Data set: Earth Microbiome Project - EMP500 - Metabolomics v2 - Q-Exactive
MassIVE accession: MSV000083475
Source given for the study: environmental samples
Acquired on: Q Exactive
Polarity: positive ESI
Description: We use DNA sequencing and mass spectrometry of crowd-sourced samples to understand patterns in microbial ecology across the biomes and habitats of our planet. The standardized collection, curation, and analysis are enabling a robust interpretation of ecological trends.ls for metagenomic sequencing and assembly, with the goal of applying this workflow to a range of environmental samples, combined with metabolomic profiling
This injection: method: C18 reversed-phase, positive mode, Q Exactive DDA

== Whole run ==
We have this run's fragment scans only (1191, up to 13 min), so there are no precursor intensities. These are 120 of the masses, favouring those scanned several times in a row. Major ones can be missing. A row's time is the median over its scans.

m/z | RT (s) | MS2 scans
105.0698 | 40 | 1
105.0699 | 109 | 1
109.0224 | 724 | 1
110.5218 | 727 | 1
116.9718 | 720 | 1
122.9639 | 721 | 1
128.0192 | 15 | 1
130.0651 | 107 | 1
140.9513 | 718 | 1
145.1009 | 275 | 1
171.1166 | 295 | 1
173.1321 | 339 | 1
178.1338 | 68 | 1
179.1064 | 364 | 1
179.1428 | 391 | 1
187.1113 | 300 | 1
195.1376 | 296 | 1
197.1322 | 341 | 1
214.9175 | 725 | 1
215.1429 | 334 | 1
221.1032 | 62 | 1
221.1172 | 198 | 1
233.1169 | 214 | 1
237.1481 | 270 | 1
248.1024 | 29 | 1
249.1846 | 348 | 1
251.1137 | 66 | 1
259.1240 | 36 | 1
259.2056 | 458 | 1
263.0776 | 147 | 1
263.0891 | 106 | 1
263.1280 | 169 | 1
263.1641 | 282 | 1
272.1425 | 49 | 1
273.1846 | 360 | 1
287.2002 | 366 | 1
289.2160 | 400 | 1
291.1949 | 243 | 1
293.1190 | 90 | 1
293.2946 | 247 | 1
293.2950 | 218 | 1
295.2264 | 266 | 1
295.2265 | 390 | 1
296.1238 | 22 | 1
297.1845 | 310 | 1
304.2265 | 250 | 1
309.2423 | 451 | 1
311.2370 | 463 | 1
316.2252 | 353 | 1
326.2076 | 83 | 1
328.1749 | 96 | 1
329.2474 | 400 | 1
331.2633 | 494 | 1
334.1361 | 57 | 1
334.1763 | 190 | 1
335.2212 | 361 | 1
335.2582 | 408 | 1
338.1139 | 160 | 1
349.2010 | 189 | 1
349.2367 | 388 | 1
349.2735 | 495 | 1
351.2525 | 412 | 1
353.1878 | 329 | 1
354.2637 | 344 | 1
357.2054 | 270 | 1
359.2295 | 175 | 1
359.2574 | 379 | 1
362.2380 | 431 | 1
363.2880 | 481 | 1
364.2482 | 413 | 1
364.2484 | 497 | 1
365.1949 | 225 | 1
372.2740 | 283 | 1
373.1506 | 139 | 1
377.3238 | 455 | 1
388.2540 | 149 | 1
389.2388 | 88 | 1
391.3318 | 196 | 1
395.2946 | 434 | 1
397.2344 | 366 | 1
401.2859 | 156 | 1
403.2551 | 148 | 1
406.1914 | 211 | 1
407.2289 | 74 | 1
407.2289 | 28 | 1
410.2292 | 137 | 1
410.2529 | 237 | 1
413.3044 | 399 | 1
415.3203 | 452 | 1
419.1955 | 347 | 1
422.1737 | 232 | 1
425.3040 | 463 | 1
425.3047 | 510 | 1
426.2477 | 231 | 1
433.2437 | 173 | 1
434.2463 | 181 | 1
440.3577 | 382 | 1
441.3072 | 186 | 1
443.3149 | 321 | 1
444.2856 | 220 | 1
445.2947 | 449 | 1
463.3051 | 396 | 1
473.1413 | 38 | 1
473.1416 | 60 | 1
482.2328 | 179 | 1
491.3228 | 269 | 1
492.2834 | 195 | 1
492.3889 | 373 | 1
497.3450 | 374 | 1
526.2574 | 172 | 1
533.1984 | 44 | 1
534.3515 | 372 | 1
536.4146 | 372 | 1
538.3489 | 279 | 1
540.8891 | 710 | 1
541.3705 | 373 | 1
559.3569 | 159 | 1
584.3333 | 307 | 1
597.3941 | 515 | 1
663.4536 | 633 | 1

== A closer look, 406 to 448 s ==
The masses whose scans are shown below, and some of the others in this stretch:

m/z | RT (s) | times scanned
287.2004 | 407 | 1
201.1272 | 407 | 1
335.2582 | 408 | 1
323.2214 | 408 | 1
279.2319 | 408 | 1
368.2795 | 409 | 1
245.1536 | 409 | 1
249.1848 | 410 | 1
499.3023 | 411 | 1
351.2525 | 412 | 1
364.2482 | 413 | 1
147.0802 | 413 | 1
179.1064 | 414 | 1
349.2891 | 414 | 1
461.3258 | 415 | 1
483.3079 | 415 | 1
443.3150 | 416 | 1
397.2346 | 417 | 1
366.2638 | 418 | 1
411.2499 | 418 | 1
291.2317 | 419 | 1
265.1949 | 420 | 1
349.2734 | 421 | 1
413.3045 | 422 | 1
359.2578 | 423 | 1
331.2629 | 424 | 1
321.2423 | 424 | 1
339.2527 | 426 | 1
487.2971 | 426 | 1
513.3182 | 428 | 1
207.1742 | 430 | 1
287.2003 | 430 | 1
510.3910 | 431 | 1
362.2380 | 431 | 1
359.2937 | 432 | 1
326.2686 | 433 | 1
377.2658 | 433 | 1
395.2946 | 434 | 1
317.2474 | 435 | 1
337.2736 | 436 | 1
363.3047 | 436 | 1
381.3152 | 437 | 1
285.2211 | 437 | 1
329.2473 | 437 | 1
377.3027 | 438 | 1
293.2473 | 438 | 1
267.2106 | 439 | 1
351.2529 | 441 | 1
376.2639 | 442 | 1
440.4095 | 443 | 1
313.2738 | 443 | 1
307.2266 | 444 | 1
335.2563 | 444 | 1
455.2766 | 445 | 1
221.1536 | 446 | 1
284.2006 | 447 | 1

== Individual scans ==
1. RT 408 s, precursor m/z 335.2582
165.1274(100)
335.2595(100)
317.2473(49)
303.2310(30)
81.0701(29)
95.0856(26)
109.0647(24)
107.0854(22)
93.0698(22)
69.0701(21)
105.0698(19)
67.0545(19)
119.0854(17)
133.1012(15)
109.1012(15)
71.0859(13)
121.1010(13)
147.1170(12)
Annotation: Likely formula C21H34O3 ([M+H]+, ion C21H35O3+).
Peak assignments: 335.2595 = precursor; 317.2473 = C21H33O2+; 303.2310 = C20H31O2+; 165.1274 = C11H17O+; 147.1170 = C11H15+; 133.1012 = C10H13+; 121.1010 = C9H13+; 119.0854 = C9H11+; 109.1012 = C8H13+; 109.0647 = C7H9O+; 107.0854 = C8H11+; 105.0698 = C8H9+; 95.0856 = C7H11+; 93.0698 = C7H9+; 81.0701 = C6H9+; 71.0859 = C5H11+; 69.0701 = C5H9+; 67.0545 = C5H7+

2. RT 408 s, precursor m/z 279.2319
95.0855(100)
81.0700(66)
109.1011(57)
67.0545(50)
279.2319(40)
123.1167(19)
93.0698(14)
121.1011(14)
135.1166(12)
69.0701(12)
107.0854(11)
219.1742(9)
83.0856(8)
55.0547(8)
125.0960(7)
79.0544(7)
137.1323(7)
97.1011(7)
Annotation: Composition C18H31O2+; not identified further. Class: Fatty Acyls.
Peak assignments: 279.2319 = precursor; 219.1742 = C15H23O+; 137.1323 = C10H17+; 135.1166 = C10H15+; 125.0960 = C8H13O+; 123.1167 = C9H15+; 121.1011 = C9H13+; 109.1011 = C8H13+; 107.0854 = C8H11+; 97.1011 = C7H13+; 95.0855 = C7H11+; 93.0698 = C7H9+; 83.0856 = C6H11+; 81.0700 = C6H9+; 79.0544 = C6H7+; 69.0701 = C5H9+; 67.0545 = C5H7+; 55.0547 = C4H7+

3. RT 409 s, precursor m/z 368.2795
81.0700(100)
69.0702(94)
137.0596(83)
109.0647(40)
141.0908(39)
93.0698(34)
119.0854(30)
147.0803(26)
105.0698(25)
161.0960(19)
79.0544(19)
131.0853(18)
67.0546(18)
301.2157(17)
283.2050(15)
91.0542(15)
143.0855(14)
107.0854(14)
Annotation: Likely formula C21H34O4 ([M+NH4]+, ion C21H38NO4+).
Peak assignments: 301.2157 = C20H29O2+; 283.2050 = C20H27O+; 161.0960 = C11H13O+; 147.0803 = C10H11O+; 143.0855 = C11H11+; 141.0908 = C8H13O2+; 137.0596 = C8H9O2+; 119.0854 = C9H11+; 109.0647 = C7H9O+; 107.0854 = C8H11+; 105.0698 = C8H9+; 93.0698 = C7H9+; 91.0542 = C7H7+; 81.0700 = C6H9+; 79.0544 = C6H7+; 69.0702 = C5H9+; 67.0546 = C5H7+

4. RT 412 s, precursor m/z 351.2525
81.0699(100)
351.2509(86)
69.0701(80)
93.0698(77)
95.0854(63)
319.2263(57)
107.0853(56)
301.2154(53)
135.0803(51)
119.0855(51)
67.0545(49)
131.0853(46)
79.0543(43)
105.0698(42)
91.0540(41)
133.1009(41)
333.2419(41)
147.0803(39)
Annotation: Comes out with scan 3, and together they fit one molecule, C21H34O4, as [M+NH4]+ there and [M+H]+ here. So this ion is probably C21H35O4+.
Peak assignments: 351.2509 = precursor; 333.2419 = C21H33O3+; 319.2263 = C20H31O3+; 301.2154 = C20H29O2+; 147.0803 = C10H11O+; 135.0803 = C9H11O+; 133.1009 = C10H13+; 119.0855 = C9H11+; 107.0853 = C8H11+; 105.0698 = C8H9+; 95.0854 = C7H11+; 93.0698 = C7H9+; 91.0540 = C7H7+; 81.0699 = C6H9+; 79.0543 = C6H7+; 69.0701 = C5H9+; 67.0545 = C5H7+

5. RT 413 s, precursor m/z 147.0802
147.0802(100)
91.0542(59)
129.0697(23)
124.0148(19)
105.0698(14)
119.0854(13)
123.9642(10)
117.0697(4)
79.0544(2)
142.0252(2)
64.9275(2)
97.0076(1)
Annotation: Composition C10H11O+; not identified further.
Peak assignments: 147.0802 = precursor; 129.0697 = C10H9+; 119.0854 = C9H11+; 117.0697 = C9H9+; 105.0698 = C8H9+; 91.0542 = C7H7+; 79.0544 = C6H7+

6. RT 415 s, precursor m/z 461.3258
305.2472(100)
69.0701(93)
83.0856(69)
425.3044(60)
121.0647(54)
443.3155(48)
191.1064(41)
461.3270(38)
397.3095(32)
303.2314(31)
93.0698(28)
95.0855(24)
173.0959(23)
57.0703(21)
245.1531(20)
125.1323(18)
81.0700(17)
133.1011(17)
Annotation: Composition C28H45O5+; not identified further.
Peak assignments: 461.3270 = precursor; 443.3155 = C28H43O4+; 425.3044 = C28H41O3+; 397.3095 = C27H41O2+; 305.2472 = C20H33O2+; 303.2314 = C20H31O2+; 245.1531 = C16H21O2+; 191.1064 = C12H15O2+; 173.0959 = C12H13O+; 133.1011 = C10H13+; 125.1323 = C9H17+; 121.0647 = C8H9O+; 95.0855 = C7H11+; 93.0698 = C7H9+; 83.0856 = C6H11+; 81.0700 = C6H9+; 69.0701 = C5H9+; 57.0703 = C4H9+

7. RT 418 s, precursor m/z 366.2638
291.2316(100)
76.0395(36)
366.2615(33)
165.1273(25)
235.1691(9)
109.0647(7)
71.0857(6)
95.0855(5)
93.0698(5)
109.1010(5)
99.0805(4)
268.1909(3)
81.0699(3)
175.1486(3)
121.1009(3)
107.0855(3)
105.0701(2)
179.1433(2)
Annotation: Likely formula C21H35NO4 ([M+H]+, ion C21H36NO4+).
Candidates for C21H35NO4 [M+H]+, with the chance of each: CCCCCc1cc(C)c(CCCCCCCCC(=O)NCC(=O)O)o1 (in silico): 0.09; CCCCc1oc(CCCCCCCCC(=O)NCC(=O)O)c(C)c1C (in silico): 0.04; something else: 0.87
Peak assignments: 366.2615 = precursor; 291.2316 = C19H31O2+; 235.1691 = C15H23O2+; 165.1273 = C11H17O+; 109.1010 = C8H13+; 109.0647 = C7H9O+; 95.0855 = C7H11+; 93.0698 = C7H9+; 76.0395 = C2H6NO2+; 71.0857 = C5H11+

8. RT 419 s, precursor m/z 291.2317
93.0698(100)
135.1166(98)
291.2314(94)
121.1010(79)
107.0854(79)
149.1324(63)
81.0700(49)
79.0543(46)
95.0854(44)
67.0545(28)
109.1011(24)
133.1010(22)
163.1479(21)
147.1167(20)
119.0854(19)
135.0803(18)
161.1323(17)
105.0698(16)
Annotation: Composition C19H31O2+; not identified further.
Peak assignments: 291.2314 = precursor; 163.1479 = C12H19+; 161.1323 = C12H17+; 149.1324 = C11H17+; 147.1167 = C11H15+; 135.1166 = C10H15+; 135.0803 = C9H11O+; 133.1010 = C10H13+; 121.1010 = C9H13+; 119.0854 = C9H11+; 109.1011 = C8H13+; 107.0854 = C8H11+; 105.0698 = C8H9+; 95.0854 = C7H11+; 93.0698 = C7H9+; 81.0700 = C6H9+; 79.0543 = C6H7+; 67.0545 = C5H7+

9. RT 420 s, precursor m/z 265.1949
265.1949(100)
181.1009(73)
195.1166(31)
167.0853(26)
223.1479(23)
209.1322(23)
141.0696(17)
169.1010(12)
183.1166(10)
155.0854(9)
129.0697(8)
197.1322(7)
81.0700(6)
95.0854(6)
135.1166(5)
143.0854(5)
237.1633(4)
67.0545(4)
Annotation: Composition C20H25+; not identified further.
Peak assignments: 265.1949 = precursor; 237.1633 = C18H21+; 223.1479 = C17H19+; 209.1322 = C16H17+; 197.1322 = C15H17+; 195.1166 = C15H15+; 183.1166 = C14H15+; 181.1009 = C14H13+; 169.1010 = C13H13+; 167.0853 = C13H11+; 155.0854 = C12H11+; 143.0854 = C11H11+; 141.0696 = C11H9+; 135.1166 = C10H15+; 129.0697 = C10H9+; 95.0854 = C7H11+; 81.0700 = C6H9+; 67.0545 = C5H7+

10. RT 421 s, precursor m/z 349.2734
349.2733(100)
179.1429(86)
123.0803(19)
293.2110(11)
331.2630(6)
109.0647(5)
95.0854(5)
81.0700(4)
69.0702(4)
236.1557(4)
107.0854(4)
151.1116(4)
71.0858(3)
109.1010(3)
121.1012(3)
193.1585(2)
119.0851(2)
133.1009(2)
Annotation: Likely formula C22H36O3 ([M+H]+, ion C22H37O3+).
Candidates for C22H36O3 [M+H]+, with the chance of each: 12,15-Epoxy-13,14-dimethyleicosa-10,12,14-trienoic acid, CCCCCc1oc(C=CCCCCCCCCC(=O)O)c(C)c1C: 0.38; something else: 0.62
Peak assignments: 349.2733 = precursor; 331.2630 = C22H35O2+; 293.2110 = C18H29O3+; 179.1429 = C12H19O+; 151.1116 = C10H15O+; 123.0803 = C8H11O+; 109.0647 = C7H9O+; 107.0854 = C8H11+; 95.0854 = C7H11+; 81.0700 = C6H9+; 69.0702 = C5H9+

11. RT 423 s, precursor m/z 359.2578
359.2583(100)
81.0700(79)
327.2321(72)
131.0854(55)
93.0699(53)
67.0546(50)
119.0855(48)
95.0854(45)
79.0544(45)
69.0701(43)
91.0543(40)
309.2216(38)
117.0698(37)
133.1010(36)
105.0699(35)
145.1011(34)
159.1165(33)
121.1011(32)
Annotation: Composition C23H35O3+; not identified further.
Peak assignments: 359.2583 = precursor; 327.2321 = C22H31O2+; 309.2216 = C22H29O+; 159.1165 = C12H15+; 145.1011 = C11H13+; 133.1010 = C10H13+; 121.1011 = C9H13+; 119.0855 = C9H11+; 117.0698 = C9H9+; 105.0699 = C8H9+; 95.0854 = C7H11+; 93.0699 = C7H9+; 91.0543 = C7H7+; 81.0700 = C6H9+; 79.0544 = C6H7+; 69.0701 = C5H9+; 67.0546 = C5H7+

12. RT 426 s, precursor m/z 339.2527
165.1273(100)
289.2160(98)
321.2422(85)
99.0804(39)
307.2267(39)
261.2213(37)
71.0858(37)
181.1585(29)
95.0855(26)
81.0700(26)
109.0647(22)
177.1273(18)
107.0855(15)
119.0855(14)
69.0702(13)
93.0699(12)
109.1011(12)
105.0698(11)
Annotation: Likely formula C20H34O4 ([M+H]+, ion C20H35O4+).
Peak assignments: 321.2422 = C20H33O3+; 307.2267 = C19H31O3+; 289.2160 = C19H29O2+; 261.2213 = C18H29O+; 181.1585 = C12H21O+; 177.1273 = C12H17O+; 165.1273 = C11H17O+; 119.0855 = C9H11+; 109.1011 = C8H13+; 109.0647 = C7H9O+; 107.0855 = C8H11+; 105.0698 = C8H9+; 99.0804 = C6H11O+; 95.0855 = C7H11+; 93.0699 = C7H9+; 81.0700 = C6H9+; 71.0858 = C5H11+; 69.0702 = C5H9+

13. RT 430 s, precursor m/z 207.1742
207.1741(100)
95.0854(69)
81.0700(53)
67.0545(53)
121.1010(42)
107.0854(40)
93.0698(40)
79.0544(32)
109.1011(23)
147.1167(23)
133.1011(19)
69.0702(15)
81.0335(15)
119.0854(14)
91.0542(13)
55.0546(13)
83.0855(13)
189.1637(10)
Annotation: Composition C14H23O+; not identified further.
Peak assignments: 207.1741 = precursor; 189.1637 = C14H21+; 147.1167 = C11H15+; 133.1011 = C10H13+; 121.1010 = C9H13+; 119.0854 = C9H11+; 109.1011 = C8H13+; 107.0854 = C8H11+; 95.0854 = C7H11+; 93.0698 = C7H9+; 91.0542 = C7H7+; 83.0855 = C6H11+; 81.0700 = C6H9+; 81.0335 = C5H5O+; 79.0544 = C6H7+; 69.0702 = C5H9+; 67.0545 = C5H7+; 55.0546 = C4H7+

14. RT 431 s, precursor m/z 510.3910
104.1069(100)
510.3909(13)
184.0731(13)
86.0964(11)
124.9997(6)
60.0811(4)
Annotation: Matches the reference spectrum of LPC O-18:0: C26H56NO6P, ion [M+H]+. The spectrum gives chain length, not branching or attachment site.
Peak assignments: 510.3909 = precursor; 184.0731 = C5H15NO4P+; 124.9997 = C2H6O4P+; 104.1069 = C5H14NO+; 86.0964 = C5H12N+; 60.0811 = C3H10N+

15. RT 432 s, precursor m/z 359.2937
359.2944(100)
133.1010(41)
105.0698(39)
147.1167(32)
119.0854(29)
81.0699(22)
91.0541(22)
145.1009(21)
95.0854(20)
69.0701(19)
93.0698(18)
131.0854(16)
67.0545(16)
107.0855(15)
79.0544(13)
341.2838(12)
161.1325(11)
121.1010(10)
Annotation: Composition C24H39O2+; not identified further.
Peak assignments: 359.2944 = precursor; 341.2838 = C24H37O+; 161.1325 = C12H17+; 147.1167 = C11H15+; 145.1009 = C11H13+; 133.1010 = C10H13+; 121.1010 = C9H13+; 119.0854 = C9H11+; 107.0855 = C8H11+; 105.0698 = C8H9+; 95.0854 = C7H11+; 93.0698 = C7H9+; 91.0541 = C7H7+; 81.0699 = C6H9+; 79.0544 = C6H7+; 69.0701 = C5H9+; 67.0545 = C5H7+

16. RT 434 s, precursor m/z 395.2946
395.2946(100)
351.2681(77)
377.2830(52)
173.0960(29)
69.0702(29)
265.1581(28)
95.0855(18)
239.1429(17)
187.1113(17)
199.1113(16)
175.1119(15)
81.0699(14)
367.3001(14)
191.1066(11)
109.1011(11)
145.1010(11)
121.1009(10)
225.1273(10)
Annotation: Composition C27H39O2+; not identified further.
Candidates for C27H42O4 [M+H-2H2O]+, with the chance of each: CC(C)CCCC(C)C1CCC2(O)C3=CC(=O)C4(O)CC(O)CCC4(C)C3=CCC12C (in silico): 0.07; CC(C)CCCC(C)C1C=CC2C3=CC(=O)C4(O)CC(O)CCC4(C)C3(O)CCC21C (in silico): 0.03; something else: 0.90
Peak assignments: 395.2946 = precursor; 377.2830 = C27H37O+; 367.3001 = C26H39O+; 351.2681 = C25H35O+; 265.1581 = C19H21O+; 239.1429 = C17H19O+; 225.1273 = C16H17O+; 199.1113 = C14H15O+; 191.1066 = C12H15O2+; 187.1113 = C13H15O+; 175.1119 = C12H15O+; 173.0960 = C12H13O+; 145.1010 = C11H13+; 121.1009 = C9H13+; 109.1011 = C8H13+; 95.0855 = C7H11+; 81.0699 = C6H9+; 69.0702 = C5H9+

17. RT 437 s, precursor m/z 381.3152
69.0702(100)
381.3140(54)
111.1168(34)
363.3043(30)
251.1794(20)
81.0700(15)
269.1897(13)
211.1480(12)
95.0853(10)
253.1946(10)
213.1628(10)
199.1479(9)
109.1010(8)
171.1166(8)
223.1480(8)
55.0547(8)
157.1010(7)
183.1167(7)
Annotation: Composition C27H41O+; not identified further.
Peak assignments: 381.3140 = precursor; 363.3043 = C27H39+; 269.1897 = C19H25O+; 253.1946 = C19H25+; 251.1794 = C19H23+; 223.1480 = C17H19+; 213.1628 = C16H21+; 211.1480 = C16H19+; 199.1479 = C15H19+; 183.1167 = C14H15+; 171.1166 = C13H15+; 157.1010 = C12H13+; 111.1168 = C8H15+; 109.1010 = C8H13+; 95.0853 = C7H11+; 81.0700 = C6H9+; 69.0702 = C5H9+; 55.0547 = C4H7+

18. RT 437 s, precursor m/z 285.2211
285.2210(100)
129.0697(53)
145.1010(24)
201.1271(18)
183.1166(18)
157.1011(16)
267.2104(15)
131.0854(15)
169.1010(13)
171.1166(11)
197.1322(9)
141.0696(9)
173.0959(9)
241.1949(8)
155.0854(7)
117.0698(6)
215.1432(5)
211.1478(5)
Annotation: Composition C20H29O+; not identified further.
Peak assignments: 285.2210 = precursor; 267.2104 = C20H27+; 241.1949 = C18H25+; 215.1432 = C15H19O+; 211.1478 = C16H19+; 201.1271 = C14H17O+; 197.1322 = C15H17+; 183.1166 = C14H15+; 173.0959 = C12H13O+; 171.1166 = C13H15+; 169.1010 = C13H13+; 157.1011 = C12H13+; 155.0854 = C12H11+; 145.1010 = C11H13+; 141.0696 = C11H9+; 129.0697 = C10H9+; 117.0698 = C9H9+

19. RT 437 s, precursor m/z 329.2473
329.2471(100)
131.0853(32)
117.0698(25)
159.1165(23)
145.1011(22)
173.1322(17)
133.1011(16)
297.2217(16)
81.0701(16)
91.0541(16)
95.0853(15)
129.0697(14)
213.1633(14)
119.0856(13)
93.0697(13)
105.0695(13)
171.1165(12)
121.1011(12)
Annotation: Composition C22H33O2+; not identified further.
Peak assignments: 329.2471 = precursor; 297.2217 = C21H29O+; 213.1633 = C16H21+; 173.1322 = C13H17+; 171.1165 = C13H15+; 159.1165 = C12H15+; 145.1011 = C11H13+; 133.1011 = C10H13+; 129.0697 = C10H9+; 121.1011 = C9H13+; 119.0856 = C9H11+; 117.0698 = C9H9+; 105.0695 = C8H9+; 95.0853 = C7H11+; 93.0697 = C7H9+; 91.0541 = C7H7+; 81.0701 = C6H9+

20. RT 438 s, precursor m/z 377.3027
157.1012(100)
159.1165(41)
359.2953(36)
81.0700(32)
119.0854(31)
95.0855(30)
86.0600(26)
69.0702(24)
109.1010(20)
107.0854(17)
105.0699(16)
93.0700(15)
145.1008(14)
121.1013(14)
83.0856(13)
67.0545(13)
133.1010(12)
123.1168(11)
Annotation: Ion formula probably C24H41O3+. Another ion of the same compound would help confirm this.
Peak assignments: 359.2953 = C24H39O2+; 159.1165 = C12H15+; 157.1012 = C12H13+; 145.1008 = C11H13+; 133.1010 = C10H13+; 123.1168 = C9H15+; 121.1013 = C9H13+; 119.0854 = C9H11+; 109.1010 = C8H13+; 107.0854 = C8H11+; 105.0699 = C8H9+; 95.0855 = C7H11+; 93.0700 = C7H9+; 83.0856 = C6H11+; 81.0700 = C6H9+; 69.0702 = C5H9+; 67.0545 = C5H7+

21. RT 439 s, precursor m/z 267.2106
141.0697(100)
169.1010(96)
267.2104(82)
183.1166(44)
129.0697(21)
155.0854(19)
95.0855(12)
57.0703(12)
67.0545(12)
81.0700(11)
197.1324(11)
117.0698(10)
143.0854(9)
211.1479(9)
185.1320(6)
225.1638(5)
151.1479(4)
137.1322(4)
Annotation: Composition C20H27+; not identified further.
Peak assignments: 267.2104 = precursor; 225.1638 = C17H21+; 211.1479 = C16H19+; 197.1324 = C15H17+; 185.1320 = C14H17+; 183.1166 = C14H15+; 169.1010 = C13H13+; 155.0854 = C12H11+; 151.1479 = C11H19+; 143.0854 = C11H11+; 141.0697 = C11H9+; 137.1322 = C10H17+; 129.0697 = C10H9+; 117.0698 = C9H9+; 95.0855 = C7H11+; 81.0700 = C6H9+; 67.0545 = C5H7+; 57.0703 = C4H9+

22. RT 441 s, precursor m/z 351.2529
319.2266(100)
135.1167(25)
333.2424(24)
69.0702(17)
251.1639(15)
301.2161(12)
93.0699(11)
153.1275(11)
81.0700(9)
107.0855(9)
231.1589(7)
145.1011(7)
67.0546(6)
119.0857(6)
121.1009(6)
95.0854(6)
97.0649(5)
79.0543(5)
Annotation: Composition C21H35O4+; not identified further.
Peak assignments: 333.2424 = C21H33O3+; 319.2266 = C20H31O3+; 301.2161 = C20H29O2+; 251.1639 = C15H23O3+; 231.1589 = C12H23O4+; 153.1275 = C10H17O+; 145.1011 = C11H13+; 135.1167 = C10H15+; 121.1009 = C9H13+; 119.0857 = C9H11+; 107.0855 = C8H11+; 97.0649 = C6H9O+; 95.0854 = C7H11+; 93.0699 = C7H9+; 81.0700 = C6H9+; 79.0543 = C6H7+; 69.0702 = C5H9+; 67.0546 = C5H7+

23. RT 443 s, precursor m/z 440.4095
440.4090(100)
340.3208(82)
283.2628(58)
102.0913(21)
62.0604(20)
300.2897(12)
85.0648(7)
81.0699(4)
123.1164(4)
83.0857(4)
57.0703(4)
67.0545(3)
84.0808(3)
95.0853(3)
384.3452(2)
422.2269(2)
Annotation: Likely formula C27H53NO3 ([M+H]+, ion C27H54NO3+).
Candidates for C27H53NO3 [M+H]+, with the chance of each: CCCCCCCCCCCCCCCC(=O)OCCN1C(C)(C)CC(O)CC1(C)C (in silico): 0.20; something else: 0.80
Peak assignments: 440.4090 = precursor; 340.3208 = C21H42NO2+; 300.2897 = C18H38NO2+; 283.2628 = C18H35O2+; 123.1164 = C9H15+; 102.0913 = C5H12NO+; 85.0648 = C5H9O+; 83.0857 = C6H11+; 81.0699 = C6H9+; 62.0604 = C2H8NO+; 57.0703 = C4H9+

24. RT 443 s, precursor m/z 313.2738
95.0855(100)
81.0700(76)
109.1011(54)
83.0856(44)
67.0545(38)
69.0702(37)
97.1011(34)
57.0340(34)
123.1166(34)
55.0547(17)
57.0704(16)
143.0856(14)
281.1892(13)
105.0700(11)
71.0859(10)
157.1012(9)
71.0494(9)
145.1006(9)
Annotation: Composition C19H37O3+; not identified further.
Peak assignments: 145.1006 = C11H13+; 123.1166 = C9H15+; 109.1011 = C8H13+; 105.0700 = C8H9+; 97.1011 = C7H13+; 95.0855 = C7H11+; 83.0856 = C6H11+; 81.0700 = C6H9+; 71.0859 = C5H11+; 71.0494 = C4H7O+; 69.0702 = C5H9+; 67.0545 = C5H7+; 57.0704 = C4H9+; 57.0340 = C3H5O+; 55.0547 = C4H7+

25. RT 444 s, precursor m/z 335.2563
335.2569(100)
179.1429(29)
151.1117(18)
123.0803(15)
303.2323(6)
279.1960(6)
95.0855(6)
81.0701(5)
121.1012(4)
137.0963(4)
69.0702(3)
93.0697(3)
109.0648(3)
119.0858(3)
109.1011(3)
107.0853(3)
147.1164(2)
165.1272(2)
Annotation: Composition C21H35O3+; not identified further.
Peak assignments: 335.2569 = precursor; 303.2323 = C20H31O2+; 279.1960 = C17H27O3+; 179.1429 = C12H19O+; 165.1272 = C11H17O+; 151.1117 = C10H15O+; 147.1164 = C11H15+; 137.0963 = C9H13O+; 123.0803 = C8H11O+; 121.1012 = C9H13+; 119.0858 = C9H11+; 109.1011 = C8H13+; 109.0648 = C7H9O+; 107.0853 = C8H11+; 95.0855 = C7H11+; 93.0697 = C7H9+; 81.0701 = C6H9+; 69.0702 = C5H9+

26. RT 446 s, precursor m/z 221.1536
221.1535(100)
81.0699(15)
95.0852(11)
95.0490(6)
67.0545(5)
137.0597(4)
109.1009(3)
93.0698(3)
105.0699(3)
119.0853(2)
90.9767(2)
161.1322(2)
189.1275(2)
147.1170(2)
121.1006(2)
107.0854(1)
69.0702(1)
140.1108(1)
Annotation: Composition C14H21O2+; not identified further.
Peak assignments: 221.1535 = precursor; 189.1275 = C13H17O+; 161.1322 = C12H17+; 147.1170 = C11H15+; 137.0597 = C8H9O2+; 121.1006 = C9H13+; 119.0853 = C9H11+; 109.1009 = C8H13+; 107.0854 = C8H11+; 105.0699 = C8H9+; 95.0852 = C7H11+; 95.0490 = C6H7O+; 93.0698 = C7H9+; 81.0699 = C6H9+; 69.0702 = C5H9+; 67.0545 = C5H7+

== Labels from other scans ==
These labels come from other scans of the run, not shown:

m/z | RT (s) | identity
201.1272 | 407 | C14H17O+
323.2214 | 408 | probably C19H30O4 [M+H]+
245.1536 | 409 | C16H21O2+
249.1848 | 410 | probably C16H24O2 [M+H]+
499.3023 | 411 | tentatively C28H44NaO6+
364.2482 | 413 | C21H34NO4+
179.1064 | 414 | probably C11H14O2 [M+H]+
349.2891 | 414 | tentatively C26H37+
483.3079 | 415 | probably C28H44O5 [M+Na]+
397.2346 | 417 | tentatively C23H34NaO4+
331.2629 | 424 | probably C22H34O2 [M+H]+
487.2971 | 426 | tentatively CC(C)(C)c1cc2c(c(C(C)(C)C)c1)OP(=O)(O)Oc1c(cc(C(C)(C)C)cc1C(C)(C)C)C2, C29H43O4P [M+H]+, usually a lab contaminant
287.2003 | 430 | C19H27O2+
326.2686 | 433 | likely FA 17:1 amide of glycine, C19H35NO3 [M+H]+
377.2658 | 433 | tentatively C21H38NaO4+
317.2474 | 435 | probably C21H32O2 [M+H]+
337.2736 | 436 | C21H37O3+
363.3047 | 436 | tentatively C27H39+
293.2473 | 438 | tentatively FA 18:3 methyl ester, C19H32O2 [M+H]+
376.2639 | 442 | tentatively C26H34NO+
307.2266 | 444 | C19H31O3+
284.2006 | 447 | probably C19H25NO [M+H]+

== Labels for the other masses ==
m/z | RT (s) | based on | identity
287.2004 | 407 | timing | probably [M+H-2H2O]+ of the molecule that gives 323.2214 (C19H30O4)
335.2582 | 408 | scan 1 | probably C21H34O3 [M+H]+
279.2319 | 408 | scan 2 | C18H31O2+
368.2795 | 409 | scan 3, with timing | probably [M+NH4]+ of the molecule that gives 351.2525 (C21H34O4)
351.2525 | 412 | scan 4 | probably C21H34O4 [M+H]+
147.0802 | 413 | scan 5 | C10H11O+
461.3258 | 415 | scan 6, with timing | probably [M+H]+ of the molecule that gives 483.3079 (C28H44O5)
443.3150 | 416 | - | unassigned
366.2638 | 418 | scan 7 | probably C21H35NO4 [M+H]+
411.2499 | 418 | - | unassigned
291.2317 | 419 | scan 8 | C19H31O2+
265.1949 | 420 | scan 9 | C20H25+
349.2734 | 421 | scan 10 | probably C22H36O3 [M+H]+
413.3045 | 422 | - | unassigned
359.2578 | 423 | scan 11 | C23H35O3+
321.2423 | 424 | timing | probably [M+H-H2O]+ of the molecule that gives 339.2527 (C20H34O4)
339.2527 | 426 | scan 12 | probably C20H34O4 [M+H]+
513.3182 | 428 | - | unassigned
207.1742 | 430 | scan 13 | C14H23O+
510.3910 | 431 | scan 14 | putatively LPC O-18:0, C26H56NO6P [M+H]+
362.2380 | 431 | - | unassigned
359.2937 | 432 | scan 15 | C24H39O2+
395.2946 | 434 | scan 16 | C27H39O2+
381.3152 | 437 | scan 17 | C27H41O+
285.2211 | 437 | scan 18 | C20H29O+
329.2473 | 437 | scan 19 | C22H33O2+
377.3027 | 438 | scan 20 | tentatively C24H41O3+
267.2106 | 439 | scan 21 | C20H27+
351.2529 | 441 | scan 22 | C21H35O4+
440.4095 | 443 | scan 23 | probably C27H53NO3 [M+H]+
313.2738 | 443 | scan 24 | C19H37O3+
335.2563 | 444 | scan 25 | C21H35O3+
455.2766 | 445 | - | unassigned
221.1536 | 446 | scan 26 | C14H21O2+

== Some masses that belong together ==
- At 408 s, 2 masses probably come from one molecule, C19H30O4: 323.2214 [M+H]+ and 287.2004 [M+H-2H2O]+.
- At 412 s, 2 masses probably come from one molecule, C21H34O4: 351.2525 [M+H]+ and 368.2795 [M+NH4]+.
- At 415 s, 2 masses probably come from one molecule, C28H44O5: 483.3079 [M+Na]+ and 461.3258 [M+H]+.
- At 426 s, 2 masses probably come from one molecule, C20H34O4: 339.2527 [M+H]+ and 321.2423 [M+H-H2O]+.